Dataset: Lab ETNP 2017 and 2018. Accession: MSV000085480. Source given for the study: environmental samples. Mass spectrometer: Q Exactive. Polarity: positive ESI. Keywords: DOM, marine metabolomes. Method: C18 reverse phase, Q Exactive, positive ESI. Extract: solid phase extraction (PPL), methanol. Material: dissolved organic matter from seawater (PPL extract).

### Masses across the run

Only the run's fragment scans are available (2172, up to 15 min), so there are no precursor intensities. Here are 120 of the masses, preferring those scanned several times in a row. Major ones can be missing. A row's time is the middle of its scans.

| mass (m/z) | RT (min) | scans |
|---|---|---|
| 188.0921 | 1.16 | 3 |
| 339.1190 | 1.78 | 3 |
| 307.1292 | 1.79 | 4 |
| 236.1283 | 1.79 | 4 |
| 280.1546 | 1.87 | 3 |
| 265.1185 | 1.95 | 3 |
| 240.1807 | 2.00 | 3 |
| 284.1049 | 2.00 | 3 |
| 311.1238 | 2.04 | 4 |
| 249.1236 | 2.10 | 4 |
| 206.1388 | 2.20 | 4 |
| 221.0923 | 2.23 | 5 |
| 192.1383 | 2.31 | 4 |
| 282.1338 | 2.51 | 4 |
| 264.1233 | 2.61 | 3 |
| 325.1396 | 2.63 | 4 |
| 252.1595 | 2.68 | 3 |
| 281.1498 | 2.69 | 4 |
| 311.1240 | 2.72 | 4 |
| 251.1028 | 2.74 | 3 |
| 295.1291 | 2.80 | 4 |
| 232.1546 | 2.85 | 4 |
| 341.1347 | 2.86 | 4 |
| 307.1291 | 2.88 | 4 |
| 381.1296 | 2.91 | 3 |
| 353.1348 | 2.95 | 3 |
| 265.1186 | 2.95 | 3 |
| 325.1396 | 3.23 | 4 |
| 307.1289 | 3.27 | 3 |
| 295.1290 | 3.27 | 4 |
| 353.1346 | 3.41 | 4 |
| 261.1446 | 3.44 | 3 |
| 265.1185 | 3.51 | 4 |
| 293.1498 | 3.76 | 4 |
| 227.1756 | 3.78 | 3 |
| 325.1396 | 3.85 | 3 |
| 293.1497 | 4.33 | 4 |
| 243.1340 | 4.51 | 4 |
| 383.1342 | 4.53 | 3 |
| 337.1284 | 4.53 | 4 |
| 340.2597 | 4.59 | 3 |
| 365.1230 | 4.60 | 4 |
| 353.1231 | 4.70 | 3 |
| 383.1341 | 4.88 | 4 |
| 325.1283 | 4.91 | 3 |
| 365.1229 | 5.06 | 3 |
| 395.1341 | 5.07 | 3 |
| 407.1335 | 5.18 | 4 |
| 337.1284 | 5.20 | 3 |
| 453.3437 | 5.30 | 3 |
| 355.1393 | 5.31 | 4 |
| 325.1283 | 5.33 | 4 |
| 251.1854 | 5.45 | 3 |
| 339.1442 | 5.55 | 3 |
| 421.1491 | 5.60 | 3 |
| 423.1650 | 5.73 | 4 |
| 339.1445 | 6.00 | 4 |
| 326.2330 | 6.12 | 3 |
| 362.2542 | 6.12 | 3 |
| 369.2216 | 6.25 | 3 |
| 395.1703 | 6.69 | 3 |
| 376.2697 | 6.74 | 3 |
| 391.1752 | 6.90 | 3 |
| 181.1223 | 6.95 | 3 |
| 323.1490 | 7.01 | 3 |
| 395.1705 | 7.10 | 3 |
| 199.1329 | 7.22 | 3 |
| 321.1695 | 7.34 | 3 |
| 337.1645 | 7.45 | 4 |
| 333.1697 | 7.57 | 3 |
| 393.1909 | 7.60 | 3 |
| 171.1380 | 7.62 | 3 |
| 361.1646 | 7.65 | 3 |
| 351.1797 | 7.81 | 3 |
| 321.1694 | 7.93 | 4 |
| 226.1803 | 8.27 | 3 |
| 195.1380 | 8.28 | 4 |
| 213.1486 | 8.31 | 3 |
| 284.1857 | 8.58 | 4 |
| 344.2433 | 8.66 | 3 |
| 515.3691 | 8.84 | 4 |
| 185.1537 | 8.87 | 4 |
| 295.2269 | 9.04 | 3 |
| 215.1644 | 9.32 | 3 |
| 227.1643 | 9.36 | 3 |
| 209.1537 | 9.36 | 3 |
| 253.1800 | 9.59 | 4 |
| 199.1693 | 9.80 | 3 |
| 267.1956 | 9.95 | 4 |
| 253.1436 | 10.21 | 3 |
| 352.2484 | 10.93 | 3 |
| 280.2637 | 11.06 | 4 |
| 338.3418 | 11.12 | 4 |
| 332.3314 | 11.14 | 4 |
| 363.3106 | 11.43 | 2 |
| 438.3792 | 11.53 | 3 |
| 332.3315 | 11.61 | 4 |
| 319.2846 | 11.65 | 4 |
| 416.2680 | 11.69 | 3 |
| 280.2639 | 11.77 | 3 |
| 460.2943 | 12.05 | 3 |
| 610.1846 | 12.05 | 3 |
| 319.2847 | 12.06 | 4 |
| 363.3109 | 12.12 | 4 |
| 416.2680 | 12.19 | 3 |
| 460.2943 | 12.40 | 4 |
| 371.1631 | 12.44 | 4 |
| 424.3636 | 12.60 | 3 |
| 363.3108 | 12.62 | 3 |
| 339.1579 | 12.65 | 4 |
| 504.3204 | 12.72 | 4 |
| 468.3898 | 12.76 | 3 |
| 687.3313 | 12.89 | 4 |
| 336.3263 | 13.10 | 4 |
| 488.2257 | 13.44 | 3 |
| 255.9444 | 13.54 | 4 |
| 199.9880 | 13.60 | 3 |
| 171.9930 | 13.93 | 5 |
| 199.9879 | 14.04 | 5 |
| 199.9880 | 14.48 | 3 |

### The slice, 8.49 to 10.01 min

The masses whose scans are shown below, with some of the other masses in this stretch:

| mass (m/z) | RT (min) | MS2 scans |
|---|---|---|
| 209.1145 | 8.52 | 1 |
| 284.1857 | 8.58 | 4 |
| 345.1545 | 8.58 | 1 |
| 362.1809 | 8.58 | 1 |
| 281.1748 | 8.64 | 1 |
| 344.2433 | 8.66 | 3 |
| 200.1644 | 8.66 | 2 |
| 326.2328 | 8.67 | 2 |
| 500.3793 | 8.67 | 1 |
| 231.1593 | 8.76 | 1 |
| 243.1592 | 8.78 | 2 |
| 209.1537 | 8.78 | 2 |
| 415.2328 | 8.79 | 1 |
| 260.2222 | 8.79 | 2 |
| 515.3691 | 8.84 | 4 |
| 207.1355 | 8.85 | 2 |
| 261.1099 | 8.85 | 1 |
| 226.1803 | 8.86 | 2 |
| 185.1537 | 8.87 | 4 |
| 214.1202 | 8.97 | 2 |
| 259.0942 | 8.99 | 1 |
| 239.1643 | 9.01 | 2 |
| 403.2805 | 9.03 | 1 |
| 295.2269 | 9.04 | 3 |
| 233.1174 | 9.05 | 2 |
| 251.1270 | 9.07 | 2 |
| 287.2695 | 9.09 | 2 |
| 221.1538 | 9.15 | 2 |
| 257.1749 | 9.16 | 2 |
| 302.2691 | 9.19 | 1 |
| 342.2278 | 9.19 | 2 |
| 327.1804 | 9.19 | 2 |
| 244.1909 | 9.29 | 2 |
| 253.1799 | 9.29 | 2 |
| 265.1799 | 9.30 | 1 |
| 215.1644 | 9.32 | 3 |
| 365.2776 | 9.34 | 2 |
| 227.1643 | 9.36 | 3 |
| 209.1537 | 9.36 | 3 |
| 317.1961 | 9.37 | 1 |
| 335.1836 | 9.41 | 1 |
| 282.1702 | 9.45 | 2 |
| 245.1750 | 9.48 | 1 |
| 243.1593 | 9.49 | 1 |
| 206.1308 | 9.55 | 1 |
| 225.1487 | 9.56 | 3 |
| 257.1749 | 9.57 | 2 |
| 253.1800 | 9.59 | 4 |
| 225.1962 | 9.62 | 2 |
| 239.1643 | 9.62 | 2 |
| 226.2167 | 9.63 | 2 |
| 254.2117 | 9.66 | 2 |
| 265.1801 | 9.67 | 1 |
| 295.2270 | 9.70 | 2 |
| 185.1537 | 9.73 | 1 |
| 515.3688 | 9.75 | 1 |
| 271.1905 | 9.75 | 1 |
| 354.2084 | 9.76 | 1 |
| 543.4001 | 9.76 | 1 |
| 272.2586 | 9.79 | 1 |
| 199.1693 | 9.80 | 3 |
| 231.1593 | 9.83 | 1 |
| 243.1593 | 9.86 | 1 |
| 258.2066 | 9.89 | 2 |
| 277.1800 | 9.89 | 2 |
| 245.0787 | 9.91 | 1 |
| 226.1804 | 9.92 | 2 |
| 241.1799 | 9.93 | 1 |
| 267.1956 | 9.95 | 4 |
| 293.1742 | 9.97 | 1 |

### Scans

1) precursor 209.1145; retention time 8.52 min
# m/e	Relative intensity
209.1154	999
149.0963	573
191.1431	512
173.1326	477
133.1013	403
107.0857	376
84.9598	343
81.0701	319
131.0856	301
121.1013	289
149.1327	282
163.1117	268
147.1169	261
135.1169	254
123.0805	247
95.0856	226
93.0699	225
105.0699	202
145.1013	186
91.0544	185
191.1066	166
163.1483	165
C10H18NaO3+; most likely C10H18O3 as [M+Na]+. No structure assigned. (p = 0.73).
Peak formulas, by exact mass:
209.1154 = C10H18NaO3+ (precursor)
149.0963 = C10H13O+
135.1169 = C10H15+
133.1013 = C10H13+
131.0856 = C10H11+
123.0805 = C8H11O+
121.1013 = C9H13+
107.0857 = C8H11+
105.0699 = C8H9+
95.0856 = C7H11+ (C3H7NaO3 lost)
93.0699 = C7H9+
91.0544 = C7H7+
81.0701 = C6H9+ (C4H9NaO3 lost)

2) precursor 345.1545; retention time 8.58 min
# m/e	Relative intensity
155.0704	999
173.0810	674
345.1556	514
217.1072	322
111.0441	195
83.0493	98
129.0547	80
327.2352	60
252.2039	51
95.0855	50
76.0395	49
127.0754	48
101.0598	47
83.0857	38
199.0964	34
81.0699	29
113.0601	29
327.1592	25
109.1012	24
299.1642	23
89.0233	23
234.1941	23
The ion is C16H25O8+. (p = 0.99).
Peak formulas, by exact mass:
345.1556 = C16H25O8+ (precursor)
217.1072 = C10H17O5+ (C6H8O3 lost)
173.0810 = C8H13O4+ (C8H12O4 lost)
155.0704 = C8H11O3+ (C8H14O5 lost)
129.0547 = C6H9O3+
127.0754 = C7H11O2+
111.0441 = C6H7O2+
101.0598 = C5H9O2+
95.0855 = C7H11+
83.0493 = C5H7O+

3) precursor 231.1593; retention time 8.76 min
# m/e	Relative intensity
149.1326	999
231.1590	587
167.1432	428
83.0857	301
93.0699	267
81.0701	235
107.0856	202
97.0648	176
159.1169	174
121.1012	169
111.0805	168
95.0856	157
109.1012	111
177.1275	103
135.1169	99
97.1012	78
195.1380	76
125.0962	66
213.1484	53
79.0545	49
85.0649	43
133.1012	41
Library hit: Dodecanedioic acid; C12H22O4; [M+H]+; O=C(O)CCCCCCCCCCC(=O)O. In shorthand, FA 12:1;O2. Chain isomers are possible. (Lipids and lipid-like molecules / Fatty Acyls).
Peak formulas, by exact mass:
231.1590 = C12H23O4+ (precursor)
213.1484 = C12H21O3+ (H2O lost)
195.1380 = C12H19O2+ (2 H2O lost)
177.1275 = C12H17O+ (3 H2O lost)
167.1432 = C11H19O+ (CH2O2 + H2O lost)
159.1169 = C12H15+
149.1326 = C11H17+
135.1169 = C10H15+
133.1012 = C10H13+
125.0962 = C8H13O+ (C4H10O3 lost)
121.1012 = C9H13+
111.0805 = C7H11O+ (C5H12O3 lost)
109.1012 = C8H13+ (C4H10O4 lost)
107.0856 = C8H11+
97.1012 = C7H13+ (C5H10O4 lost)
97.0648 = C6H9O+ (C6H14O3 lost)
95.0856 = C7H11+ (C5H12O4 lost)
93.0699 = C7H9+
85.0649 = C5H9O+ (C7H14O3 lost)
83.0857 = C6H11+ (C6H12O4 lost)
81.0701 = C6H9+ (C6H14O4 lost)
79.0545 = C6H7+

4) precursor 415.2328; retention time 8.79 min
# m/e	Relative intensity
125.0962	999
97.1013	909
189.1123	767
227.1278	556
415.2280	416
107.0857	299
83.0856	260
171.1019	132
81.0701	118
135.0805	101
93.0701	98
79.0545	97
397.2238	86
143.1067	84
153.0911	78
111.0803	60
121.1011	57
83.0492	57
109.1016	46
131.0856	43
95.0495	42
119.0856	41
The ion is C21H35O8+. (p = 0.94).
Peak formulas, by exact mass:
227.1278 = C12H19O4+ (C9H16O4 lost)
189.1123 = C9H17O4+
171.1019 = C9H15O3+
153.0911 = C9H13O2+
143.1067 = C8H15O2+
135.0805 = C9H11O+
131.0856 = C10H11+
125.0962 = C8H13O+
121.1011 = C9H13+
119.0856 = C9H11+
111.0803 = C7H11O+
109.1016 = C8H13+
107.0857 = C8H11+
97.1013 = C7H13+
95.0495 = C6H7O+
93.0701 = C7H9+
83.0856 = C6H11+
83.0492 = C5H7O+
81.0701 = C6H9+
79.0545 = C6H7+

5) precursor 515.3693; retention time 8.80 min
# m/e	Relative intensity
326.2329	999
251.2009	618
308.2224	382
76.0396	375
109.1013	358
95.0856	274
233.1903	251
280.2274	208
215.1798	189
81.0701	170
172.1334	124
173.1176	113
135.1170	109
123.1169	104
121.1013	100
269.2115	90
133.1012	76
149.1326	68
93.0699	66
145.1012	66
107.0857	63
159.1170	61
C27H51N2O7+; most likely C27H47NO7 as [M+NH4]+. No structure assigned. (p = 0.87). Likely class: Carboxylic acids and derivatives.
Peak formulas, by exact mass:
326.2329 = C18H32NO4+ (C9H19NO3 lost)
308.2224 = C18H30NO3+
280.2274 = C17H30NO2+
269.2115 = C16H29O3+
251.2009 = C16H27O2+
233.1903 = C16H25O+
215.1798 = C16H23+
173.1176 = C9H17O3+
172.1334 = C9H18NO2+
159.1170 = C12H15+
149.1326 = C11H17+
145.1012 = C11H13+
135.1170 = C10H15+
133.1012 = C10H13+
123.1169 = C9H15+
121.1013 = C9H13+
109.1013 = C8H13+
107.0857 = C8H11+
95.0856 = C7H11+
93.0699 = C7H9+
81.0701 = C6H9+
76.0396 = C2H6NO2+

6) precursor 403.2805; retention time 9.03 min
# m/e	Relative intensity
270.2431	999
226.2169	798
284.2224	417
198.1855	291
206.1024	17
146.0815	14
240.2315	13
C20H39N2O6+; most likely C20H38N2O6 as [M+H]+. No structure assigned. (p = 0.86).
Ranked candidates for C20H38N2O6 [M+H]+:
28% CCCCCCCCCCCC(=O)N(CCO)CCN(CC(=O)O)CC(=O)O
8% CCCCCCCCCCCC(=O)NCCN(CCOCC(=O)O)CC(=O)O
64% other
Peak formulas, by exact mass:
284.2224 = C16H30NO3+ (C4H9NO3 lost)
270.2431 = C16H32NO2+ (C4H7NO4 lost)
226.2169 = C14H28NO+ (C6H11NO5 lost)
198.1855 = C12H24NO+

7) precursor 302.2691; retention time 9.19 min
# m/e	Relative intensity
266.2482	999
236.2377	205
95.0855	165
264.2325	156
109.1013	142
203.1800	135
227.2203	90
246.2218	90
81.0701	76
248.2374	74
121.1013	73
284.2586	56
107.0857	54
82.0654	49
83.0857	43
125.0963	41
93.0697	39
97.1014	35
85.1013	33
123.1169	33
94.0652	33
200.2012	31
The ion is C17H36NO3+. (p = 0.98).
Peak formulas, by exact mass:
284.2586 = C17H34NO2+ (H2O lost)
266.2482 = C17H32NO+ (2 H2O lost)
248.2374 = C17H30N+ (3 H2O lost)
236.2377 = C16H30N+
203.1800 = C15H23+
125.0963 = C8H13O+
121.1013 = C9H13+
109.1013 = C8H13+
107.0857 = C8H11+
95.0855 = C7H11+
83.0857 = C6H11+
82.0654 = C5H8N+
81.0701 = C6H9+

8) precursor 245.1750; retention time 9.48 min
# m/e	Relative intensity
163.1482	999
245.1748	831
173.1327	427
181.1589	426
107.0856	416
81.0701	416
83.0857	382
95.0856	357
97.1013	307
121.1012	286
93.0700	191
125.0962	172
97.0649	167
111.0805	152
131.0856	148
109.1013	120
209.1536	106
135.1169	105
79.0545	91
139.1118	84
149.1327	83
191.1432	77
[M+H]+ of C13H24O4. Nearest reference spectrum Brassylic acid, O=C(O)CCCCCCCCCCCC(=O)O; the fit is partial, so an isomer is as likely. Lipid shorthand: FA 13:1;O2. The spectrum does not place double bonds or branches. Compound class: Lipids and lipid-like molecules > Fatty Acyls.
Peak formulas, by exact mass:
245.1748 = C13H25O4+ (precursor)
209.1536 = C13H21O2+ (2 H2O lost)
191.1432 = C13H19O+ (3 H2O lost)
181.1589 = C12H21O+ (CH2O2 + H2O lost)
173.1327 = C13H17+
163.1482 = C12H19+
149.1327 = C11H17+
139.1118 = C9H15O+ (C4H10O3 lost)
135.1169 = C10H15+
131.0856 = C10H11+
125.0962 = C8H13O+ (C5H12O3 lost)
121.1012 = C9H13+
111.0805 = C7H11O+ (C6H14O3 lost)
109.1013 = C8H13+ (C5H12O4 lost)
107.0856 = C8H11+
97.1013 = C7H13+ (C6H12O4 lost)
97.0649 = C6H9O+ (C7H16O3 lost)
95.0856 = C7H11+ (C6H14O4 lost)
93.0700 = C7H9+
83.0857 = C6H11+ (C7H14O4 lost)
81.0701 = C6H9+ (C7H16O4 lost)
79.0545 = C6H7+

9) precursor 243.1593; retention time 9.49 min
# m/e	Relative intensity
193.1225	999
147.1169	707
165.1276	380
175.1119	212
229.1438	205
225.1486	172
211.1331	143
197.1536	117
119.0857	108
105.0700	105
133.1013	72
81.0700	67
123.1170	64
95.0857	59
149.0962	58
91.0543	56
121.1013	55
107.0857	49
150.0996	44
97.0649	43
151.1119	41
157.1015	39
Level 3: related to the [M+H]+ ion of Methyl jasmonate, CCC=CCC1C(=O)CCC1CC(=O)OC, with +H2O (+18.0106 Da). Ion formula C13H23O4+. The formula is firmer than the structure.
Peak formulas, by exact mass:
225.1486 = C13H21O3+ (H2O lost)
211.1331 = C12H19O3+ (CH4O lost)
193.1225 = C12H17O2+
175.1119 = C12H15O+
165.1276 = C11H17O+ (C2H6O3 lost)
151.1119 = C10H15O+ (C3H8O3 lost)
149.0962 = C10H13O+
147.1169 = C11H15+
133.1013 = C10H13+
123.1170 = C9H15+ (C4H8O4 lost)
121.1013 = C9H13+ (C4H10O4 lost)
119.0857 = C9H11+
107.0857 = C8H11+ (C5H12O4 lost)
105.0700 = C8H9+
97.0649 = C6H9O+ (C7H14O3 lost)
95.0857 = C7H11+ (C6H12O4 lost)
91.0543 = C7H7+
81.0700 = C6H9+ (C7H14O4 lost)

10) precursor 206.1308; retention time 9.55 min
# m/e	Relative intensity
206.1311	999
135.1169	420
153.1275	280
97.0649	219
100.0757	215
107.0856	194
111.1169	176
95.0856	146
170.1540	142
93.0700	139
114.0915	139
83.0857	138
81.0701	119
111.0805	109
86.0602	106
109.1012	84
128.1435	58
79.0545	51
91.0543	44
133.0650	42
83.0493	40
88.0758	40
Best ion formula, uncertain: C10H21ClNO+. (p = 0.80).
Peak formulas, by exact mass:
206.1311 = C10H21ClNO+ (precursor)
170.1540 = C10H20NO+ (HCl lost)
128.1435 = C8H18N+ (C2H3ClO lost)
114.0915 = C6H12NO+ (C4H9Cl lost)
111.1169 = C8H15+ (C2H6ClNO lost)
111.0805 = C7H11O+
109.1012 = C8H13+
107.0856 = C8H11+
100.0757 = C5H10NO+ (C5H11Cl lost)
97.0649 = C6H9O+
95.0856 = C7H11+
93.0700 = C7H9+
88.0758 = C4H10NO+ (C6H11Cl lost)
86.0602 = C4H8NO+ (C6H13Cl lost)
83.0857 = C6H11+ (C4H10ClNO lost)
83.0493 = C5H7O+
81.0701 = C6H9+
79.0545 = C6H7+

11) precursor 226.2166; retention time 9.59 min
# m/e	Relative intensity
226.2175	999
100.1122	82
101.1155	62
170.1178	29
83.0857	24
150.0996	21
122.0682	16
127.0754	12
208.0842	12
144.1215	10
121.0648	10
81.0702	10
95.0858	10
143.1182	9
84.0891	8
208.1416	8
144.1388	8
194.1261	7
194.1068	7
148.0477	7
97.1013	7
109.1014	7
Best ion formula, uncertain: C14H28NO+.

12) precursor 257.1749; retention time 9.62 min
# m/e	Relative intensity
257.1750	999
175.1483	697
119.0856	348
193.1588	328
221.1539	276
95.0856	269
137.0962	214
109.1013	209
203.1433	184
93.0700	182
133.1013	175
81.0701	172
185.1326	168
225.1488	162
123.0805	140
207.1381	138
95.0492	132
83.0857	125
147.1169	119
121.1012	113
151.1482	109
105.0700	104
A weak lead: FA 14:2;O2, C14H24O4, [M+H]+. (p = 0.66).
Peak formulas, by exact mass:
257.1750 = C14H25O4+ (precursor)
225.1488 = C13H21O3+ (CH4O lost)
221.1539 = C14H21O2+ (2 H2O lost)
207.1381 = C13H19O2+
203.1433 = C14H19O+ (3 H2O lost)
193.1588 = C13H21O+ (CH2O2 + H2O lost)
185.1326 = C14H17+
175.1483 = C13H19+
151.1482 = C11H19+ (C3H6O4 lost)
147.1169 = C11H15+
137.0962 = C9H13O+ (C5H12O3 lost)
133.1013 = C10H13+
123.0805 = C8H11O+ (C6H14O3 lost)
121.1012 = C9H13+ (C5H12O4 lost)
119.0856 = C9H11+
109.1013 = C8H13+ (C6H12O4 lost)
105.0700 = C8H9+
95.0856 = C7H11+ (C7H14O4 lost)
95.0492 = C6H7O+ (C8H18O3 lost)
93.0700 = C7H9+ (C7H16O4 lost)
83.0857 = C6H11+ (C8H14O4 lost)
81.0701 = C6H9+ (C8H16O4 lost)

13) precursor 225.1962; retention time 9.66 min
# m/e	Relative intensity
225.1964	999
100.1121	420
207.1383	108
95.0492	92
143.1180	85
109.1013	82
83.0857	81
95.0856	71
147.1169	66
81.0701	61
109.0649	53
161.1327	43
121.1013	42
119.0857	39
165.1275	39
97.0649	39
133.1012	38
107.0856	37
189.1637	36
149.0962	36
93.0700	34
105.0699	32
[M+H]+ of C13H24N2O; best candidate, uncertain: Dicyclohexylurea, O=C(NC1CCCCC1)NC1CCCCC1. (p = 0.69).
Ranked candidates for C13H24N2O [M+H]+:
69% Dicyclohexylurea, O=C(NC1CCCCC1)NC1CCCCC1
31% other
Peak formulas, by exact mass:
225.1964 = C13H25N2O+ (precursor)
165.1275 = C11H17O+ (C2H8N2 lost)
161.1327 = C12H17+
147.1169 = C11H15+
143.1180 = C7H15N2O+ (C6H10 lost)
133.1012 = C10H13+
121.1013 = C9H13+ (C4H12N2O lost)
119.0857 = C9H11+
109.1013 = C8H13+ (C5H12N2O lost)
109.0649 = C7H9O+ (C6H16N2 lost)
107.0856 = C8H11+ (C5H14N2O lost)
105.0699 = C8H9+
100.1121 = C6H14N+ (C7H11NO lost)
97.0649 = C6H9O+ (C7H16N2 lost)
95.0856 = C7H11+ (C6H14N2O lost)
95.0492 = C6H7O+ (C7H18N2 lost)
93.0700 = C7H9+ (C6H16N2O lost)
83.0857 = C6H11+ (C7H14N2O lost)
81.0701 = C6H9+ (C7H16N2O lost)

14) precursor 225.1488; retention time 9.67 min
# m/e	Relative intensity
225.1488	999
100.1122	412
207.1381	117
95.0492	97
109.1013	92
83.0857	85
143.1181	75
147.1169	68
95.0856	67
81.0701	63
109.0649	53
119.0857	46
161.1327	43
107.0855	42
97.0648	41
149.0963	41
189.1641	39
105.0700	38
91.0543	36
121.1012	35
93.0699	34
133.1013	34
C13H21O3+; most likely C13H20O3 as [M+H]+. No structure assigned. (p = 0.77).
Peak formulas, by exact mass:
225.1488 = C13H21O3+ (precursor)
207.1381 = C13H19O2+ (H2O lost)
161.1327 = C12H17+ (CH2O2 + H2O lost)
149.0963 = C10H13O+ (C3H8O2 lost)
147.1169 = C11H15+ (C2H6O3 lost)
133.1013 = C10H13+ (C3H8O3 lost)
121.1012 = C9H13+ (C4H8O3 lost)
119.0857 = C9H11+ (C4H10O3 lost)
109.1013 = C8H13+ (C5H8O3 lost)
109.0649 = C7H9O+ (C6H12O2 lost)
107.0855 = C8H11+ (C5H10O3 lost)
105.0700 = C8H9+ (C5H12O3 lost)
97.0648 = C6H9O+ (C7H12O2 lost)
95.0856 = C7H11+ (C6H10O3 lost)
95.0492 = C6H7O+ (C7H14O2 lost)
93.0699 = C7H9+ (C6H12O3 lost)
91.0543 = C7H7+ (C6H14O3 lost)
83.0857 = C6H11+ (C7H10O3 lost)
81.0701 = C6H9+ (C7H12O3 lost)

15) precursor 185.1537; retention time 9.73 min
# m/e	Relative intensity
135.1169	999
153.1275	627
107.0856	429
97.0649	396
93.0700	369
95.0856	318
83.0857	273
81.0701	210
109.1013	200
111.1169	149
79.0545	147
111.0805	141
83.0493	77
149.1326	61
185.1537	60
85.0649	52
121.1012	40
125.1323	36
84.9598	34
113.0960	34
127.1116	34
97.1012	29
C11H21O2+; most likely C11H20O2 as [M+H]+. No structure assigned. (p = 0.93).
Peak formulas, by exact mass:
185.1537 = C11H21O2+ (precursor)
153.1275 = C10H17O+ (CH4O lost)
149.1326 = C11H17+ (2 H2O lost)
135.1169 = C10H15+
121.1012 = C9H13+
111.1169 = C8H15+ (C3H6O2 lost)
111.0805 = C7H11O+ (C4H10O lost)
109.1013 = C8H13+ (C3H8O2 lost)
107.0856 = C8H11+
97.0649 = C6H9O+ (C5H12O lost)
95.0856 = C7H11+ (C4H10O2 lost)
93.0700 = C7H9+
85.0649 = C5H9O+ (C6H12O lost)
83.0857 = C6H11+ (C5H10O2 lost)
83.0493 = C5H7O+ (C6H14O lost)
81.0701 = C6H9+ (C5H12O2 lost)
79.0545 = C6H7+

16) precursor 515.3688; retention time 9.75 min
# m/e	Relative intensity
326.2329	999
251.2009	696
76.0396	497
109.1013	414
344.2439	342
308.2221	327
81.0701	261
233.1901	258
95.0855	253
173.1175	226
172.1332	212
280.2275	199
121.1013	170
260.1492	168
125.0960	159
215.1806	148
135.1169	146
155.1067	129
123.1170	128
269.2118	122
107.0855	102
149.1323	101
C27H51N2O7+; most likely C27H47NO7 as [M+NH4]+. No structure assigned. (p = 0.87). Likely class: Carboxylic acids and derivatives.
Peak formulas, by exact mass:
344.2439 = C18H34NO5+ (C9H17NO2 lost)
326.2329 = C18H32NO4+ (C9H19NO3 lost)
308.2221 = C18H30NO3+
280.2275 = C17H30NO2+
269.2118 = C16H29O3+
260.1492 = C12H22NO5+
251.2009 = C16H27O2+
233.1901 = C16H25O+
215.1806 = C16H23+
173.1175 = C9H17O3+
172.1332 = C9H18NO2+
155.1067 = C9H15O2+
149.1323 = C11H17+
135.1169 = C10H15+
125.0960 = C8H13O+
123.1170 = C9H15+
121.1013 = C9H13+
109.1013 = C8H13+
107.0855 = C8H11+
95.0855 = C7H11+
81.0701 = C6H9+
76.0396 = C2H6NO2+

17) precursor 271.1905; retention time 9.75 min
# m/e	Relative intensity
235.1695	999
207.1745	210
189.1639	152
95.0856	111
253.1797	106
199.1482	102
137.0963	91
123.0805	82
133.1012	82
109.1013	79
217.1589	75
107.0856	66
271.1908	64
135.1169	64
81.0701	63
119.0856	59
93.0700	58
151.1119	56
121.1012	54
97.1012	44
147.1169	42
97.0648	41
C15H27O4+; most likely C15H26O4 as [M+H]+. No structure assigned. (p = 0.84). Likely class: Fatty Acyls.
Peak formulas, by exact mass:
271.1908 = C15H27O4+ (precursor)
253.1797 = C15H25O3+ (H2O lost)
235.1695 = C15H23O2+ (2 H2O lost)
217.1589 = C15H21O+ (3 H2O lost)
207.1745 = C14H23O+ (CH2O2 + H2O lost)
199.1482 = C15H19+
189.1639 = C14H21+
151.1119 = C10H15O+ (C5H12O3 lost)
147.1169 = C11H15+
137.0963 = C9H13O+ (C6H14O3 lost)
135.1169 = C10H15+ (C5H12O4 lost)
133.1012 = C10H13+
123.0805 = C8H11O+ (C7H16O3 lost)
121.1012 = C9H13+ (C6H14O4 lost)
119.0856 = C9H11+
109.1013 = C8H13+ (C7H14O4 lost)
107.0856 = C8H11+ (C7H16O4 lost)
97.1012 = C7H13+ (C8H14O4 lost)
97.0648 = C6H9O+ (C9H18O3 lost)
95.0856 = C7H11+ (C8H16O4 lost)
93.0700 = C7H9+ (C8H18O4 lost)
81.0701 = C6H9+ (C9H18O4 lost)

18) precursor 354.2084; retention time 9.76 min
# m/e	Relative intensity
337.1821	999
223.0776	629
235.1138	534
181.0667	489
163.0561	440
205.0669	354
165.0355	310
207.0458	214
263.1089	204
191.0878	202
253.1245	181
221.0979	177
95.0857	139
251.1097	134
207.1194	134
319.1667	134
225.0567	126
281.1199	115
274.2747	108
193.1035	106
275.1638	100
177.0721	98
Mass differences fit NH3 to 337.1821. Low-mass fragments fit 95.0857 C7H11+.

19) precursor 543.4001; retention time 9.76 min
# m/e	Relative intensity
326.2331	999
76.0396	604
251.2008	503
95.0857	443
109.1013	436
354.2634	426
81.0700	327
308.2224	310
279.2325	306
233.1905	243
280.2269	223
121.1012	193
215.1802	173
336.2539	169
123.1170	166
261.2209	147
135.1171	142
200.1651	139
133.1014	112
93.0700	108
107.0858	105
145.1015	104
Low-mass fragments fit 145.1015 C11H13+, 135.1171 C10H15+, 133.1014 C10H13+, 123.1170 C9H15+, 121.1012 C9H13+, 109.1013 C8H13+, 107.0858 C8H11+, 95.0857 C7H11+, 93.0700 C7H9+, 81.0700 C6H9+, 76.0396 C2H6NO2+. Ranked ion formulas (unconfirmed): C29H55N2O7+ 0.33.

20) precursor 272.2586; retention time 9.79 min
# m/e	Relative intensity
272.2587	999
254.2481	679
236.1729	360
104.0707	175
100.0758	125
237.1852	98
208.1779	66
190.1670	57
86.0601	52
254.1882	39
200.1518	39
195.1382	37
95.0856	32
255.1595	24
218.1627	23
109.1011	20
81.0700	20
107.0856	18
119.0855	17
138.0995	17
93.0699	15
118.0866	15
C16H34NO2+; most likely C16H33NO2 as [M+H]+. No structure assigned. (p = 0.81).
Peak formulas, by exact mass:
272.2587 = C16H34NO2+ (precursor)
254.2481 = C16H32NO+ (H2O lost)
104.0707 = C4H10NO2+ (C12H24 lost)
100.0758 = C5H10NO+ (C11H24O lost)
95.0856 = C7H11+
86.0601 = C4H8NO+ (C12H26O lost)

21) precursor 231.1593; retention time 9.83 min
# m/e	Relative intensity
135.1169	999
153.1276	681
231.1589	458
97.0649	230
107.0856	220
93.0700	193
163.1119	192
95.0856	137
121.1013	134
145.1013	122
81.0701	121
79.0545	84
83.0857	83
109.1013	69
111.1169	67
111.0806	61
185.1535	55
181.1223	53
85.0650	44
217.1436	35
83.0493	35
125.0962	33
Tentatively 11-methoxy-11-oxoundecanoic acid, COC(=O)CCCCCCCCCC(=O)O or a related isomer (C12H22O4, [M+H]+). (p = 0.51).
Ranked candidates for C12H22O4 [M+H]+:
14% 11-methoxy-11-oxoundecanoic acid, COC(=O)CCCCCCCCCC(=O)O
13% Dodecanedioic acid, O=C(O)CCCCCCCCCCC(=O)O
73% other
Peak formulas, by exact mass:
231.1589 = C12H23O4+ (precursor)
185.1535 = C11H21O2+ (CH2O2 lost)
181.1223 = C11H17O2+
163.1119 = C11H15O+
153.1276 = C10H17O+ (C2H6O3 lost)
145.1013 = C11H13+
135.1169 = C10H15+
121.1013 = C9H13+
111.1169 = C8H15+ (C4H8O4 lost)
111.0806 = C7H11O+ (C5H12O3 lost)
109.1013 = C8H13+ (C4H10O4 lost)
107.0856 = C8H11+
97.0649 = C6H9O+ (C6H14O3 lost)
95.0856 = C7H11+ (C5H12O4 lost)
93.0700 = C7H9+
85.0650 = C5H9O+ (C7H14O3 lost)
83.0857 = C6H11+ (C6H12O4 lost)
81.0701 = C6H9+ (C6H14O4 lost)
79.0545 = C6H7+

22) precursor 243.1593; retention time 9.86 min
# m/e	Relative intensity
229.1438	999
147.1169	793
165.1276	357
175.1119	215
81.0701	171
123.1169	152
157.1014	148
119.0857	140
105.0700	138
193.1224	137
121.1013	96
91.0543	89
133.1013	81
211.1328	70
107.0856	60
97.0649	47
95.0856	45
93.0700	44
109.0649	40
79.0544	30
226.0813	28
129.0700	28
A weak lead: FA 12:2;O2 methyl ester, C13H22O4, [M+H]+. (p = 0.55).
Peak formulas, by exact mass:
229.1438 = C12H21O4+ (CH2 lost)
211.1328 = C12H19O3+ (CH4O lost)
193.1224 = C12H17O2+
175.1119 = C12H15O+
165.1276 = C11H17O+ (C2H6O3 lost)
157.1014 = C12H13+
147.1169 = C11H15+
133.1013 = C10H13+
123.1169 = C9H15+ (C4H8O4 lost)
121.1013 = C9H13+ (C4H10O4 lost)
119.0857 = C9H11+
109.0649 = C7H9O+ (C6H14O3 lost)
107.0856 = C8H11+ (C5H12O4 lost)
105.0700 = C8H9+
97.0649 = C6H9O+ (C7H14O3 lost)
95.0856 = C7H11+ (C6H12O4 lost)
93.0700 = C7H9+ (C6H14O4 lost)
91.0543 = C7H7+
81.0701 = C6H9+ (C7H14O4 lost)

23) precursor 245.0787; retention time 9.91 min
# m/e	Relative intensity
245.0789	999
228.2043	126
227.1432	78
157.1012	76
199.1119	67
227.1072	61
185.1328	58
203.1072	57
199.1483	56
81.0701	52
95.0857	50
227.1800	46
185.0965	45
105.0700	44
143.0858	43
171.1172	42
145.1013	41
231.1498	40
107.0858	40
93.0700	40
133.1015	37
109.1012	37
Best ion formula, uncertain: C12H14NaO4+.

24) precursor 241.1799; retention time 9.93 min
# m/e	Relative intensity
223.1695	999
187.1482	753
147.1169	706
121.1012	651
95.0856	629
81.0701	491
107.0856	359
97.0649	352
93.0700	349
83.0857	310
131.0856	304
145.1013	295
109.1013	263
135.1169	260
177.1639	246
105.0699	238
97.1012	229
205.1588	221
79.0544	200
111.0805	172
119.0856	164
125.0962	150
A weak lead: FA 14:2;O, C14H24O3, [M+H]+. (p = 0.51).
Peak formulas, by exact mass:
223.1695 = C14H23O2+ (H2O lost)
205.1588 = C14H21O+ (2 H2O lost)
187.1482 = C14H19+ (3 H2O lost)
177.1639 = C13H21+ (CH2O2 + H2O lost)
147.1169 = C11H15+
145.1013 = C11H13+
135.1169 = C10H15+ (C4H10O3 lost)
131.0856 = C10H11+
125.0962 = C8H13O+ (C6H12O2 lost)
121.1012 = C9H13+ (C5H12O3 lost)
119.0856 = C9H11+
111.0805 = C7H11O+ (C7H14O2 lost)
109.1013 = C8H13+ (C6H12O3 lost)
107.0856 = C8H11+ (C6H14O3 lost)
105.0699 = C8H9+
97.1012 = C7H13+ (C7H12O3 lost)
97.0649 = C6H9O+ (C8H16O2 lost)
95.0856 = C7H11+ (C7H14O3 lost)
93.0700 = C7H9+ (C7H16O3 lost)
83.0857 = C6H11+ (C8H14O3 lost)
81.0701 = C6H9+ (C8H16O3 lost)
79.0544 = C6H7+ (C8H18O3 lost)

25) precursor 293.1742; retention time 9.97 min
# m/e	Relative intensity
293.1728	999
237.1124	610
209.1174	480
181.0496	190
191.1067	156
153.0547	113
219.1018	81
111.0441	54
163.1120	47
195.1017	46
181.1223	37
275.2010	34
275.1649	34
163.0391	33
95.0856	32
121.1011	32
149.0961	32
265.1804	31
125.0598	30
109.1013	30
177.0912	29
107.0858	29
Mass differences fit C4H8 to 237.1124. Ranked ion formulas (unconfirmed): C17H25O4+ 0.88. If right, neutral C17H24O4, [M+H]+. If C17H25O4+: assigned ions: 275.1649 C17H23O3+, 265.1804 C16H25O3+, 237.1124 C13H17O4+, 219.1018 C13H15O3+, 209.1174 C12H17O3+, 195.1017 C11H15O3+, 191.1067 C12H15O2+, 181.1223 C11H17O2+, 181.0496 C9H9O4+, 177.0912 C11H13O2+, 163.1120 C11H15O+, 163.0391 C9H7O3+, 153.0547 C8H9O3+, 149.0961 C10H13O+, 125.0598 C7H9O2+, 121.1011 C9H13+, 111.0441 C6H7O2+, 109.1013 C8H13+, 107.0858 C8H11+, 95.0856 C7H11+.

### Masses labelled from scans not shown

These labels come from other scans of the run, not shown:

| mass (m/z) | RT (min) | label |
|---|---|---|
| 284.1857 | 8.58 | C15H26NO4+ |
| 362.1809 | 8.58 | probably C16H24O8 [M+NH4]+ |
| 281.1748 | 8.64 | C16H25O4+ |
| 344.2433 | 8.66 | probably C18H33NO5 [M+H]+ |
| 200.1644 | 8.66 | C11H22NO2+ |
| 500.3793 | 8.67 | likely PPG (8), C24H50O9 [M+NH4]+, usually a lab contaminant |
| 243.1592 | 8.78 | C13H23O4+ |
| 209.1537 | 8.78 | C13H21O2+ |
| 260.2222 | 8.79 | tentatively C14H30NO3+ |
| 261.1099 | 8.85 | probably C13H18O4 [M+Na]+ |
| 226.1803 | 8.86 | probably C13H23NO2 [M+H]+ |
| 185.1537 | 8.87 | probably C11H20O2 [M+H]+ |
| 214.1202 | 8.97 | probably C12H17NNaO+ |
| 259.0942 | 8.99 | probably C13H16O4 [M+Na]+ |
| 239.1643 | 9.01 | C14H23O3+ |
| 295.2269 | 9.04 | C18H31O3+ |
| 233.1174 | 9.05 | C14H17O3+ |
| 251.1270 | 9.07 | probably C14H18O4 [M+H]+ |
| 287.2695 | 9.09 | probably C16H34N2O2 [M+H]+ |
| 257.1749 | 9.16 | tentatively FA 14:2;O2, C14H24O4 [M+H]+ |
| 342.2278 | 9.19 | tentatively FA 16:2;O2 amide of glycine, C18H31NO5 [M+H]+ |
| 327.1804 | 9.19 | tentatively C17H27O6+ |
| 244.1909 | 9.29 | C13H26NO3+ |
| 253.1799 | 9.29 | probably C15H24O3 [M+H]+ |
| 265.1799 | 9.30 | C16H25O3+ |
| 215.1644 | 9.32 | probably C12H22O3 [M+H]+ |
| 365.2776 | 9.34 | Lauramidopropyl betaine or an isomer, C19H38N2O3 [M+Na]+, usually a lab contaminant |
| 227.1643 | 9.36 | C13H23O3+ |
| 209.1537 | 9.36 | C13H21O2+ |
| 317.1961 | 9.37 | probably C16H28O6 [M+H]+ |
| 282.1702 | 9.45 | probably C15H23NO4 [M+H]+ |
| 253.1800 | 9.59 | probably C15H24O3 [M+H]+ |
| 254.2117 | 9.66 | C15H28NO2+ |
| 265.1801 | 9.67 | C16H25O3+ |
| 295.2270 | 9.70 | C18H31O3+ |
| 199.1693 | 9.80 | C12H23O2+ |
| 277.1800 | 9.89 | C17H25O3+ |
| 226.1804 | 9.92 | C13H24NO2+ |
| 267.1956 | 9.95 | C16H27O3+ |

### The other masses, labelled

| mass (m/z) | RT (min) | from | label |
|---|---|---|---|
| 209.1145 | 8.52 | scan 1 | probably C10H18O3 [M+Na]+ |
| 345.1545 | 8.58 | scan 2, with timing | probably [M+H]+ of the molecule that gives 362.1809 (C16H24O8) |
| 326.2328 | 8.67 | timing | probably [M+H-H2O]+ of the molecule that gives 344.2433 (C18H33NO5) |
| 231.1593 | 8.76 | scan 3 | putatively Dodecanedioic acid or an isomer, C12H22O4 [M+H]+ |
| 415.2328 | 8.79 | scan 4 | C21H35O8+ |
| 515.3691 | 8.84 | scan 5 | probably C27H47NO7 [M+NH4]+ |
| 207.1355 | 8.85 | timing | probably [M+Na]+ of the molecule that gives 185.1537 (C11H20O2) |
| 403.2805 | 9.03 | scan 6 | probably C20H38N2O6 [M+H]+ |
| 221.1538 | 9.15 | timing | probably [M+H-2H2O]+ of the molecule that gives 257.1749 (tentatively FA 14:2;O2) |
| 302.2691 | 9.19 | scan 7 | C17H36NO3+ |
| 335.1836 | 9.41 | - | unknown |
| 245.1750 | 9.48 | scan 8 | tentatively Brassylic acid or an isomer, C13H24O4 [M+H]+, usually a lab contaminant |
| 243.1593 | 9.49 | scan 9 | C13H23O4+ |
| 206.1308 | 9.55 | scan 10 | tentatively C10H21ClNO+ |
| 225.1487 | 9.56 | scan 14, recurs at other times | probably C13H20O3 [M+H]+ (perhaps background, or a peak's tail) |
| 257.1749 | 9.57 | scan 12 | tentatively FA 14:2;O2, C14H24O4 [M+H]+ |
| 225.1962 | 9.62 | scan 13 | tentatively Dicyclohexylurea, C13H24N2O [M+H]+, usually a lab contaminant |
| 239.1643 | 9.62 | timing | probably [M+H-H2O]+ of the molecule that gives 257.1749 (tentatively FA 14:2;O2) |
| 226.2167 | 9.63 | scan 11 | tentatively C14H28NO+ |
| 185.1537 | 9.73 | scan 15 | probably C11H20O2 [M+H]+ |
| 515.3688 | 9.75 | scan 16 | probably C27H47NO7 [M+NH4]+ |
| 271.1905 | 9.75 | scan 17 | probably C15H26O4 [M+H]+ |
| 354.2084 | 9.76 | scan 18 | unknown |
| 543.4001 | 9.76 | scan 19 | unknown |
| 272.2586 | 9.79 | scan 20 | probably C16H33NO2 [M+H]+ |
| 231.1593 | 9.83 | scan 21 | tentatively 11-methoxy-11-oxoundecanoic acid or an isomer, C12H22O4 [M+H]+ |
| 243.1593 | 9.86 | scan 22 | tentatively FA 12:2;O2 methyl ester, C13H22O4 [M+H]+ |
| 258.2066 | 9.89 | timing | probably [M+NH4]+ of the molecule that gives 241.1799 (tentatively FA 14:2;O) |
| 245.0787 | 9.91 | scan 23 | tentatively C12H14NaO4+ |
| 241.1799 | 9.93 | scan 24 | tentatively FA 14:2;O, C14H24O3 [M+H]+ |
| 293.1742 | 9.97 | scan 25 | unknown |

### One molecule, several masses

- At 8.58 min, 2 masses probably come from one molecule, C16H24O8: 362.1809 [M+NH4]+ and 345.1545 [M+H]+.
- At 8.66 min, 2 masses probably come from one molecule, C18H33NO5: 344.2433 [M+H]+ and 326.2328 [M+H-H2O]+.
- At 8.87 min, 2 masses probably come from one molecule, C11H20O2: 185.1537 [M+H]+ and 207.1355 [M+Na]+.
- At 9.16 min, 2 masses probably come from one molecule, tentatively FA 14:2;O2 (C14H24O4): 257.1749 [M+H]+ and 221.1538 [M+H-2H2O]+.
- At 9.57 min, 2 masses probably come from one molecule, tentatively FA 14:2;O2 (C14H24O4): 257.1749 [M+H]+ and 239.1643 [M+H-H2O]+.
- At 9.93 min, 2 masses probably come from one molecule, tentatively FA 14:2;O (C14H24O3): 241.1799 [M+H]+ and 258.2066 [M+NH4]+.